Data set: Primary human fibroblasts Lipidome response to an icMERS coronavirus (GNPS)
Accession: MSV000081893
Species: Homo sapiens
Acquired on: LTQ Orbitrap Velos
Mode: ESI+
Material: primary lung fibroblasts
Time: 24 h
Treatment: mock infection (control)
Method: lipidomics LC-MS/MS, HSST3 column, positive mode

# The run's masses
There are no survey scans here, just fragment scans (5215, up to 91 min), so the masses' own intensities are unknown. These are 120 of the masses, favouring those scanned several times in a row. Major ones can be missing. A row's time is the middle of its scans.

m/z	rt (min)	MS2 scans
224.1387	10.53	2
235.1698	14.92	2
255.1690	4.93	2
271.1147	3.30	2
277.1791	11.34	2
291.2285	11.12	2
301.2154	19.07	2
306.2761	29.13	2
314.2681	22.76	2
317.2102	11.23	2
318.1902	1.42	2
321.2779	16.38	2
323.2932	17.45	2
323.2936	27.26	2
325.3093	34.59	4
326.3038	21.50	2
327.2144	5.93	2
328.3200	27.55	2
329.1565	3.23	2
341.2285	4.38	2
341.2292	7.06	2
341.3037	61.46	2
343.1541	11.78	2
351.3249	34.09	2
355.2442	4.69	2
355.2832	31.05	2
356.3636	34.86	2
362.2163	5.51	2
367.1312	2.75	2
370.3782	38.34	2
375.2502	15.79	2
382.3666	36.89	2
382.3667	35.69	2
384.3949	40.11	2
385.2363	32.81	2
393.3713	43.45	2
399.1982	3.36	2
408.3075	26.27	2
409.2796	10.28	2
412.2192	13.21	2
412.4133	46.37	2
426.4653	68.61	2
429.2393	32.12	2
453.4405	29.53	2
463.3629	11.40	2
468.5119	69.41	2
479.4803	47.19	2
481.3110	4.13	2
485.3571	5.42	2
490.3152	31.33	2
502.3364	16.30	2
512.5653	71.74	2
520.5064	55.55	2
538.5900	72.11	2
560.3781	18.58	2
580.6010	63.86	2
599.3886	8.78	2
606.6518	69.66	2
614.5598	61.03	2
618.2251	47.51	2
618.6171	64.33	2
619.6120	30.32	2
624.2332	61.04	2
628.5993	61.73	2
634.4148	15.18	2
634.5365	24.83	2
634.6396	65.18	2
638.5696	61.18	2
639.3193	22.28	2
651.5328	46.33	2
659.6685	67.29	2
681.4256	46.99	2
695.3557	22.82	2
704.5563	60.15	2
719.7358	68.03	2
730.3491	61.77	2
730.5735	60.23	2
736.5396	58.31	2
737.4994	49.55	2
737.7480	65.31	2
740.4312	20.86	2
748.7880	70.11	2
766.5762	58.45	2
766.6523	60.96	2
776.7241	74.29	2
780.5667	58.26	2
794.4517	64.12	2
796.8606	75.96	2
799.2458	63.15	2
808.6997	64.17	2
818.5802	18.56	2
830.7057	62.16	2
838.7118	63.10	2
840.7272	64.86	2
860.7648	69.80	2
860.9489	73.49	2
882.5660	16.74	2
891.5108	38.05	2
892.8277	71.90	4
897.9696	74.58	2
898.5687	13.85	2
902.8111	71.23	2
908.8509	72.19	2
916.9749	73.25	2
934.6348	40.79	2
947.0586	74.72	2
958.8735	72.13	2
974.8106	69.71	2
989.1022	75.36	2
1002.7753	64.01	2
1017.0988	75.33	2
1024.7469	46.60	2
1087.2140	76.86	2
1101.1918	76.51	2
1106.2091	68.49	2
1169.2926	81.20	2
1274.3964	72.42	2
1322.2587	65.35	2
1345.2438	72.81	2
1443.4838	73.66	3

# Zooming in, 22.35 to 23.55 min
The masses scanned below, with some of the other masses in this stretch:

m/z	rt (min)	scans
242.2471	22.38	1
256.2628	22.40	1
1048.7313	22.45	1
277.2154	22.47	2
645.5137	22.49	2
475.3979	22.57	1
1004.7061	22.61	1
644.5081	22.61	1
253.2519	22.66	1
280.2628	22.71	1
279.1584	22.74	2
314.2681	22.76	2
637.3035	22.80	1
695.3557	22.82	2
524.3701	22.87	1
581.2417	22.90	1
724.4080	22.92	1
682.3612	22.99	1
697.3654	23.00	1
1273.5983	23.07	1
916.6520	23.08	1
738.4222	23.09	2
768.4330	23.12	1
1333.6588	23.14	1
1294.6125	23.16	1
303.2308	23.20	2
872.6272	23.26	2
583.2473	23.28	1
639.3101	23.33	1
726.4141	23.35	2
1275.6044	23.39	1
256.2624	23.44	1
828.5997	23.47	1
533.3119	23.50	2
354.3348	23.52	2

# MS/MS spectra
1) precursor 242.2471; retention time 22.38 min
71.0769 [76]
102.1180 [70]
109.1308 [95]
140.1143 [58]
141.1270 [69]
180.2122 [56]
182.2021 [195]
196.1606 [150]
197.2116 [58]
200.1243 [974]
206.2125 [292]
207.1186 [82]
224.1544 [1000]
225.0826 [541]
Tentative composition C15H32NO+. A better scan would help confirm this. Much of the strong signal is not assigned to this ion.

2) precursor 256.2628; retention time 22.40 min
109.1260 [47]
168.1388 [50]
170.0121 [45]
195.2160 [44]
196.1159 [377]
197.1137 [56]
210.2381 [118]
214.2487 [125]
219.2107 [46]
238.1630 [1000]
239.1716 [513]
Tentative composition C16H34NO+. Much of the strong signal is not assigned to this ion.

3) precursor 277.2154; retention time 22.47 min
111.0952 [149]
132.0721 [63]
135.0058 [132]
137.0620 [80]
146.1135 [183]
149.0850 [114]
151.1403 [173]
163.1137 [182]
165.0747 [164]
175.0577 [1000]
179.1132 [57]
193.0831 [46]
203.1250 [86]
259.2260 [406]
Composition C18H29O2+; not identified further. A better scan would help confirm this. Much of the strong signal is not assigned to this ion.

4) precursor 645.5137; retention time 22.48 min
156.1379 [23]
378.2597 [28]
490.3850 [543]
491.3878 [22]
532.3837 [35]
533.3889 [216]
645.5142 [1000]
Likely inorganic or metal-containing ion. A better scan would help confirm this.

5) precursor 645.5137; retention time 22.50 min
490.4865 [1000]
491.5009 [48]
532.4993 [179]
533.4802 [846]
Likely inorganic or metal-containing ion. A better scan would help confirm this.

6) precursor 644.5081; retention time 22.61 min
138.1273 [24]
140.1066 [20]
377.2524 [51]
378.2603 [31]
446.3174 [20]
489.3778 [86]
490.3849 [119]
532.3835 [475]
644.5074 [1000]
Candidate ion formulas, none certain: C36H70NO8+ 0.71. Assuming C36H70NO8+: fragment formulas: 532.3835 C28H54NO8+, 489.3778 C27H53O7+, 377.2524 C19H37O7+, 140.1066 C8H14NO+, 138.1273 C9H16N+. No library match.

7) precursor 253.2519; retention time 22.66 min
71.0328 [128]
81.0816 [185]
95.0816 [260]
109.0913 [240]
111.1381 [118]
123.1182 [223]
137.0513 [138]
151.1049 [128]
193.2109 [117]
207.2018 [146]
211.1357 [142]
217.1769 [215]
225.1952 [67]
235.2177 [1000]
Composition C17H33O+; not identified further. A better scan would help confirm this. Much of the strong signal is not assigned to this ion.

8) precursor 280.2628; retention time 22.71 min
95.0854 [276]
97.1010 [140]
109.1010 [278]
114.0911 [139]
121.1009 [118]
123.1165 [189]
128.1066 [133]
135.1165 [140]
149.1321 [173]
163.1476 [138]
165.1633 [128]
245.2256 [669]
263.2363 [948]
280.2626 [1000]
Tentatively the lipid FA 18:2 amide (C18H33NO, [M+H]+).
Annotated peaks: 95.0854 C7H11+ loss of C11H23NO; 97.1010 C7H13+ loss of C11H21NO; 109.1010 C8H13+ loss of C10H21NO; 114.0911 C6H12NO+ loss of C12H22; 121.1009 C9H13+ loss of C9H21NO; 123.1165 C9H15+ loss of C9H19NO; 128.1066 C7H14NO+ loss of C11H20; 135.1165 C10H15+ loss of C8H19NO; 149.1321 C11H17+ loss of C7H17NO; 163.1476 C12H19+ loss of C6H15NO; 165.1633 C12H21+ loss of C6H13NO; 245.2256 C18H29+ loss of H2O + NH3; 263.2363 C18H31O+ loss of NH3; 280.2626 C18H34NO+ (precursor)

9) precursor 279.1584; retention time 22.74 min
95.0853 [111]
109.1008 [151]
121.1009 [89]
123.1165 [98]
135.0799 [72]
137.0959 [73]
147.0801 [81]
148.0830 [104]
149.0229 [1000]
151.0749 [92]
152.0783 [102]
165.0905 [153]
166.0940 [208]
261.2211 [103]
Ion C16H23O4+, likely [M+H]+ of C16H22O4; structure open. Likely class: Benzene and substituted derivatives.
Annotated peaks: 95.0853 C7H11+ loss of C9H12O4; 109.1008 C8H13+ loss of C8H10O4; 121.1009 C9H13+ loss of C7H10O4; 123.1165 C9H15+ loss of C7H8O4; 135.0799 C9H11O+ loss of C7H12O3; 137.0959 C9H13O+ loss of C7H10O3; 147.0801 C10H11O+ loss of C6H12O3; 149.0229 C8H5O3+ loss of C8H18O; 151.0749 C9H11O2+ loss of C7H12O2; 165.0905 C10H13O2+ loss of C6H10O2
Candidates for C16H22O4 [M+H]+, with the chance of each: Dibutyl phthalate, CCCCOC(=O)c1ccccc1C(=O)OCCCC, p=20%; Diisobutyl phthalate, CC(C)COC(=O)c1ccccc1C(=O)OCC(C)C, p=11%; MEHP, CCCCC(CC)COC(=O)c1ccccc1C(=O)O, p=6%; Octyl hydrogen phthalate, CCCCCCCCOC(=O)c1ccccc1C(=O)O, p=4%; not listed, p=59%

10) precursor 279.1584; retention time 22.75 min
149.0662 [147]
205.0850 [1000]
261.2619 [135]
Ion C16H23O4+, likely [M+H]+ of C16H22O4; structure open. Likely class: Benzene and substituted derivatives. A better scan would help confirm this.
Annotated peaks: 205.0850 C12H13O3+ loss of C4H10O
Candidates for C16H22O4 [M+H]+, with the chance of each: Dibutyl phthalate, CCCCOC(=O)c1ccccc1C(=O)OCCCC, p=12%; not listed, p=88%

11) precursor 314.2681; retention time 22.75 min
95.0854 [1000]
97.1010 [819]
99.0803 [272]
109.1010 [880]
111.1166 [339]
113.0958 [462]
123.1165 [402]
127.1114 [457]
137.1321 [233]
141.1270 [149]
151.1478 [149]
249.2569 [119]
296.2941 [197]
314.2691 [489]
Composition C18H36NO3+; not identified further.
Annotated peaks: 95.0854 C7H11+; 97.1010 C7H13+; 99.0803 C6H11O+; 109.1010 C8H13+; 111.1166 C8H15+; 113.0958 C7H13O+; 123.1165 C9H15+ loss of C9H21NO3; 127.1114 C8H15O+ loss of C10H21NO2; 137.1321 C10H17+ loss of C8H19NO3; 141.1270 C9H17O+ loss of C9H19NO2; 151.1478 C11H19+ loss of C7H17NO3; 314.2691 C18H36NO3+ (precursor)

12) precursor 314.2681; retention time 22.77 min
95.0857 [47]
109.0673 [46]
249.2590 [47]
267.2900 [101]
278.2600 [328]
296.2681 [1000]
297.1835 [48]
Tentative composition C18H36NO3+. Much of the strong signal is not assigned to this ion.

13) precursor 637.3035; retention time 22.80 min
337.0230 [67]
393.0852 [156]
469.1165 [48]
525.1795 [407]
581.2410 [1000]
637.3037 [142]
Losses from the precursor: C4H8 to 581.2410. Candidate ion formulas, none certain: C29H49O15+ 0.82. The first would be C29H48O15 as [M+H]+. Assuming C29H49O15+: assigned product ions: 581.2410 C25H41O15+, 525.1795 C21H33O15+, 469.1165 C17H25O15+, 393.0852 C11H21O15+. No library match.

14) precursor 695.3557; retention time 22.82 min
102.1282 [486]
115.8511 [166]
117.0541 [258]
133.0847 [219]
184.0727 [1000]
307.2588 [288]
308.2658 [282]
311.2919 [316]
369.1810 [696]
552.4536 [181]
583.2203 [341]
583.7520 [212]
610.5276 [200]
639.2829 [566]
Low-mass fragments fit 117.0541 C5H9O3+, 102.1282 C6H16N+. No confident formula. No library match.

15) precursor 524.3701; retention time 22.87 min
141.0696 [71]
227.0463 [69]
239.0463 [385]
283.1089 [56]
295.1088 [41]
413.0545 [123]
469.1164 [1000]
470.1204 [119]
Composition C26H55NO7P+; not identified further. Much of the strong signal is not assigned to this ion.

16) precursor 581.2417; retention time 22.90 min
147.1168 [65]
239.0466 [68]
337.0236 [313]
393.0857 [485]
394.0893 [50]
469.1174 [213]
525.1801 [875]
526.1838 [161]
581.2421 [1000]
Losses from the precursor: C4H8 to 525.1801. Low-mass fragments fit 147.1168 C11H15+. No confident formula. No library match.

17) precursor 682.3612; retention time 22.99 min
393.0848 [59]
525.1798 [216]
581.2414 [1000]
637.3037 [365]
Losses from the precursor: C2H7N to 637.3037. Candidate ion formulas, none certain: C31H56NO15+ 0.84. Assuming C31H56NO15+: assigned ions: 637.3037 C29H49O15+, 581.2414 C25H41O15+, 525.1798 C21H33O15+, 393.0848 C11H21O15+. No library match.

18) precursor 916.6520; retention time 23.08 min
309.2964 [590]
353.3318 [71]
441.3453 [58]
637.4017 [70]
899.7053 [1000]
Tentative composition C46H94NO16+. A better scan would help confirm this. Much of the strong signal is not assigned to this ion.

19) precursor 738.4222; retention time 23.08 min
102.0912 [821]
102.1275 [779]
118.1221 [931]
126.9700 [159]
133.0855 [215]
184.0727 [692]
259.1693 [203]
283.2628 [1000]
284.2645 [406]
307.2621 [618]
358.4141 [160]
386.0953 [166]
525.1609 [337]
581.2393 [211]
Low-mass fragments fit 118.1221 C6H16NO+, 102.1275 C6H16N+, 102.0912 C5H12NO+. No confident formula. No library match.

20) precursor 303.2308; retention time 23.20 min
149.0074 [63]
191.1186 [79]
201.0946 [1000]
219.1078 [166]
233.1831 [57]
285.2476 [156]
Composition C20H31O2+; not identified further. A better scan would help confirm this. Much of the strong signal is not assigned to this ion.

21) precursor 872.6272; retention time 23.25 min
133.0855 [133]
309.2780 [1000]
Ion C44H90NO15+, likely [M+NH4]+ of C44H86O15; structure open.
Annotated peaks: 133.0855 C6H13O3+; 309.2780 C20H37O2+
Candidates for C44H86O15 [M+NH4]+, with the chance of each: CCCCCCCCC=CCCCCCCCC(=O)OCCOCCOCCOCCOCCOCCOCCOCCOCCOCCOCCOCCOCCO (in silico), p=20%; not listed, p=80%

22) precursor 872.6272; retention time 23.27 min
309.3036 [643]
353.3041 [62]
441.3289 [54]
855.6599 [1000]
Composition C44H90NO15+; not identified further. A better scan would help confirm this. Much of the strong signal is not assigned to this ion.

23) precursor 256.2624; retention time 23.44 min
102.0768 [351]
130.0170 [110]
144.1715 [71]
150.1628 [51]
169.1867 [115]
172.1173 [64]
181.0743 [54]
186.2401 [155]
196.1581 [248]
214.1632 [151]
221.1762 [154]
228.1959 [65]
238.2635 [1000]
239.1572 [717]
Tentative composition C16H34NO+. Much of the strong signal is not assigned to this ion.

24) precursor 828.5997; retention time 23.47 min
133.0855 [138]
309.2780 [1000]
[M+NH4]+ of C42H82O14; a weak lead is CCCCCCCCC=CCCCCCCCC(=O)OCCOCCOCCOCCOCCOCCOCCOCCOCCOCCOCCOCCO or something close to it.
Annotated peaks: 133.0855 C6H13O3+; 309.2780 C20H37O2+
Candidates for C42H82O14 [M+NH4]+, with the chance of each: CCCCCCCCC=CCCCCCCCC(=O)OCCOCCOCCOCCOCCOCCOCCOCCOCCOCCOCCOCCO, p=35%; CCCCCCCCC=CCCCCCCCC(=O)C(O)COCCOCCOCCOCCOCCOCCOCCOCCOCCOCCOCCO, p=5%; not listed, p=60%

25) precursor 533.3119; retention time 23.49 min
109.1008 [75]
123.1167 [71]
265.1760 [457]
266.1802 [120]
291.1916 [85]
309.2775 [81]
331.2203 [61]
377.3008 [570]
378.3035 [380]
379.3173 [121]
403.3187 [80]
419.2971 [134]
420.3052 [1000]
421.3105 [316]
Low-mass fragments fit 123.1167 C9H15+, 109.1008 C8H13+. No confident formula. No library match.

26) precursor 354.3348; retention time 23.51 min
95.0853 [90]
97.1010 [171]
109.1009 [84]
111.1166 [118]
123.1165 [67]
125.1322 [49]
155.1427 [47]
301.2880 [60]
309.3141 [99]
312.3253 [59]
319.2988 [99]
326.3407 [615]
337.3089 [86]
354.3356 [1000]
Composition C22H44NO2+; not identified further.
Annotated peaks: 95.0853 C7H11+; 97.1010 C7H13+; 109.1009 C8H13+; 111.1166 C8H15+; 123.1165 C9H15+; 125.1322 C9H17+; 155.1427 C10H19O+ loss of C12H25NO; 301.2880 C22H37+ loss of 2 H2O + NH3; 309.3141 C21H41O+ loss of CH3NO; 312.3253 C20H42NO+ loss of C2H2O; 319.2988 C22H39O+ loss of H2O + NH3; 326.3407 C21H44NO+ loss of CO; 337.3089 C22H41O2+ loss of NH3; 354.3356 C22H44NO2+ (precursor)

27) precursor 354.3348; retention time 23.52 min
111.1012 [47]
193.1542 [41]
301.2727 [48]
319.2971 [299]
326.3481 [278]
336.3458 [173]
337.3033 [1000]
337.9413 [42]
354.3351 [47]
Composition C22H44NO2+; not identified further. A better scan would help confirm this.

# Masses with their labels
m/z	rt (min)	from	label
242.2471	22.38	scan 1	tentatively C15H32NO+ (the spectrum may be mixed)
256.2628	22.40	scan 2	tentatively C16H34NO+ (the spectrum may be mixed)
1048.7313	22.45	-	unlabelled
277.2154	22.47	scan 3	probably C18H29O2+ (the spectrum may be mixed)
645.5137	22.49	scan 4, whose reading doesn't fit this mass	unlabelled
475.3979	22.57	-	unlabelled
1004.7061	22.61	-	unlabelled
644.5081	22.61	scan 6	unlabelled
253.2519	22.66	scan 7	probably C17H33O+ (the spectrum may be mixed)
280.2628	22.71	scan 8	tentatively FA 18:2 amide, C18H33NO [M+H]+
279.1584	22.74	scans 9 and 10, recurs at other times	probably C16H22O4 [M+H]+ (perhaps background, or a peak's tail)
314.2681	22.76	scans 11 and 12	C18H36NO3+
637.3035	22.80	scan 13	unlabelled
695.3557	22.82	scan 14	unlabelled
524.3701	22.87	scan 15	probably C26H55NO7P+ (the spectrum may be mixed)
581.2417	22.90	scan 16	unlabelled
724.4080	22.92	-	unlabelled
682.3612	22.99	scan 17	unlabelled
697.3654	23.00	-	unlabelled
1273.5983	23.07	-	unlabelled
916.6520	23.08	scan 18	tentatively C46H94NO16+ (the spectrum may be mixed)
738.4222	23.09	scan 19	unlabelled
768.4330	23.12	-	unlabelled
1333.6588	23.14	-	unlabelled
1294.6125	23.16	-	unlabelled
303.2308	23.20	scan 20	probably C20H31O2+ (the spectrum may be mixed)
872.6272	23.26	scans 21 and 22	probably C44H86O15 [M+NH4]+
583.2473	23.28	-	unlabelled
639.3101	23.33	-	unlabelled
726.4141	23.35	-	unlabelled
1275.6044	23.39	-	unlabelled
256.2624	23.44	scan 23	tentatively C16H34NO+ (the spectrum may be mixed)
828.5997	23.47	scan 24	tentatively CCCCCCCCC=CCCCCCCCC(=O)OCCOCCOCCOCCOCCOCCOCCOCCOCCOCCOCCOCCO or an isomer, C42H82O14 [M+NH4]+, usually a lab contaminant
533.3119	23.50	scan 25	unlabelled
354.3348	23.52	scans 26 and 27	C22H44NO2+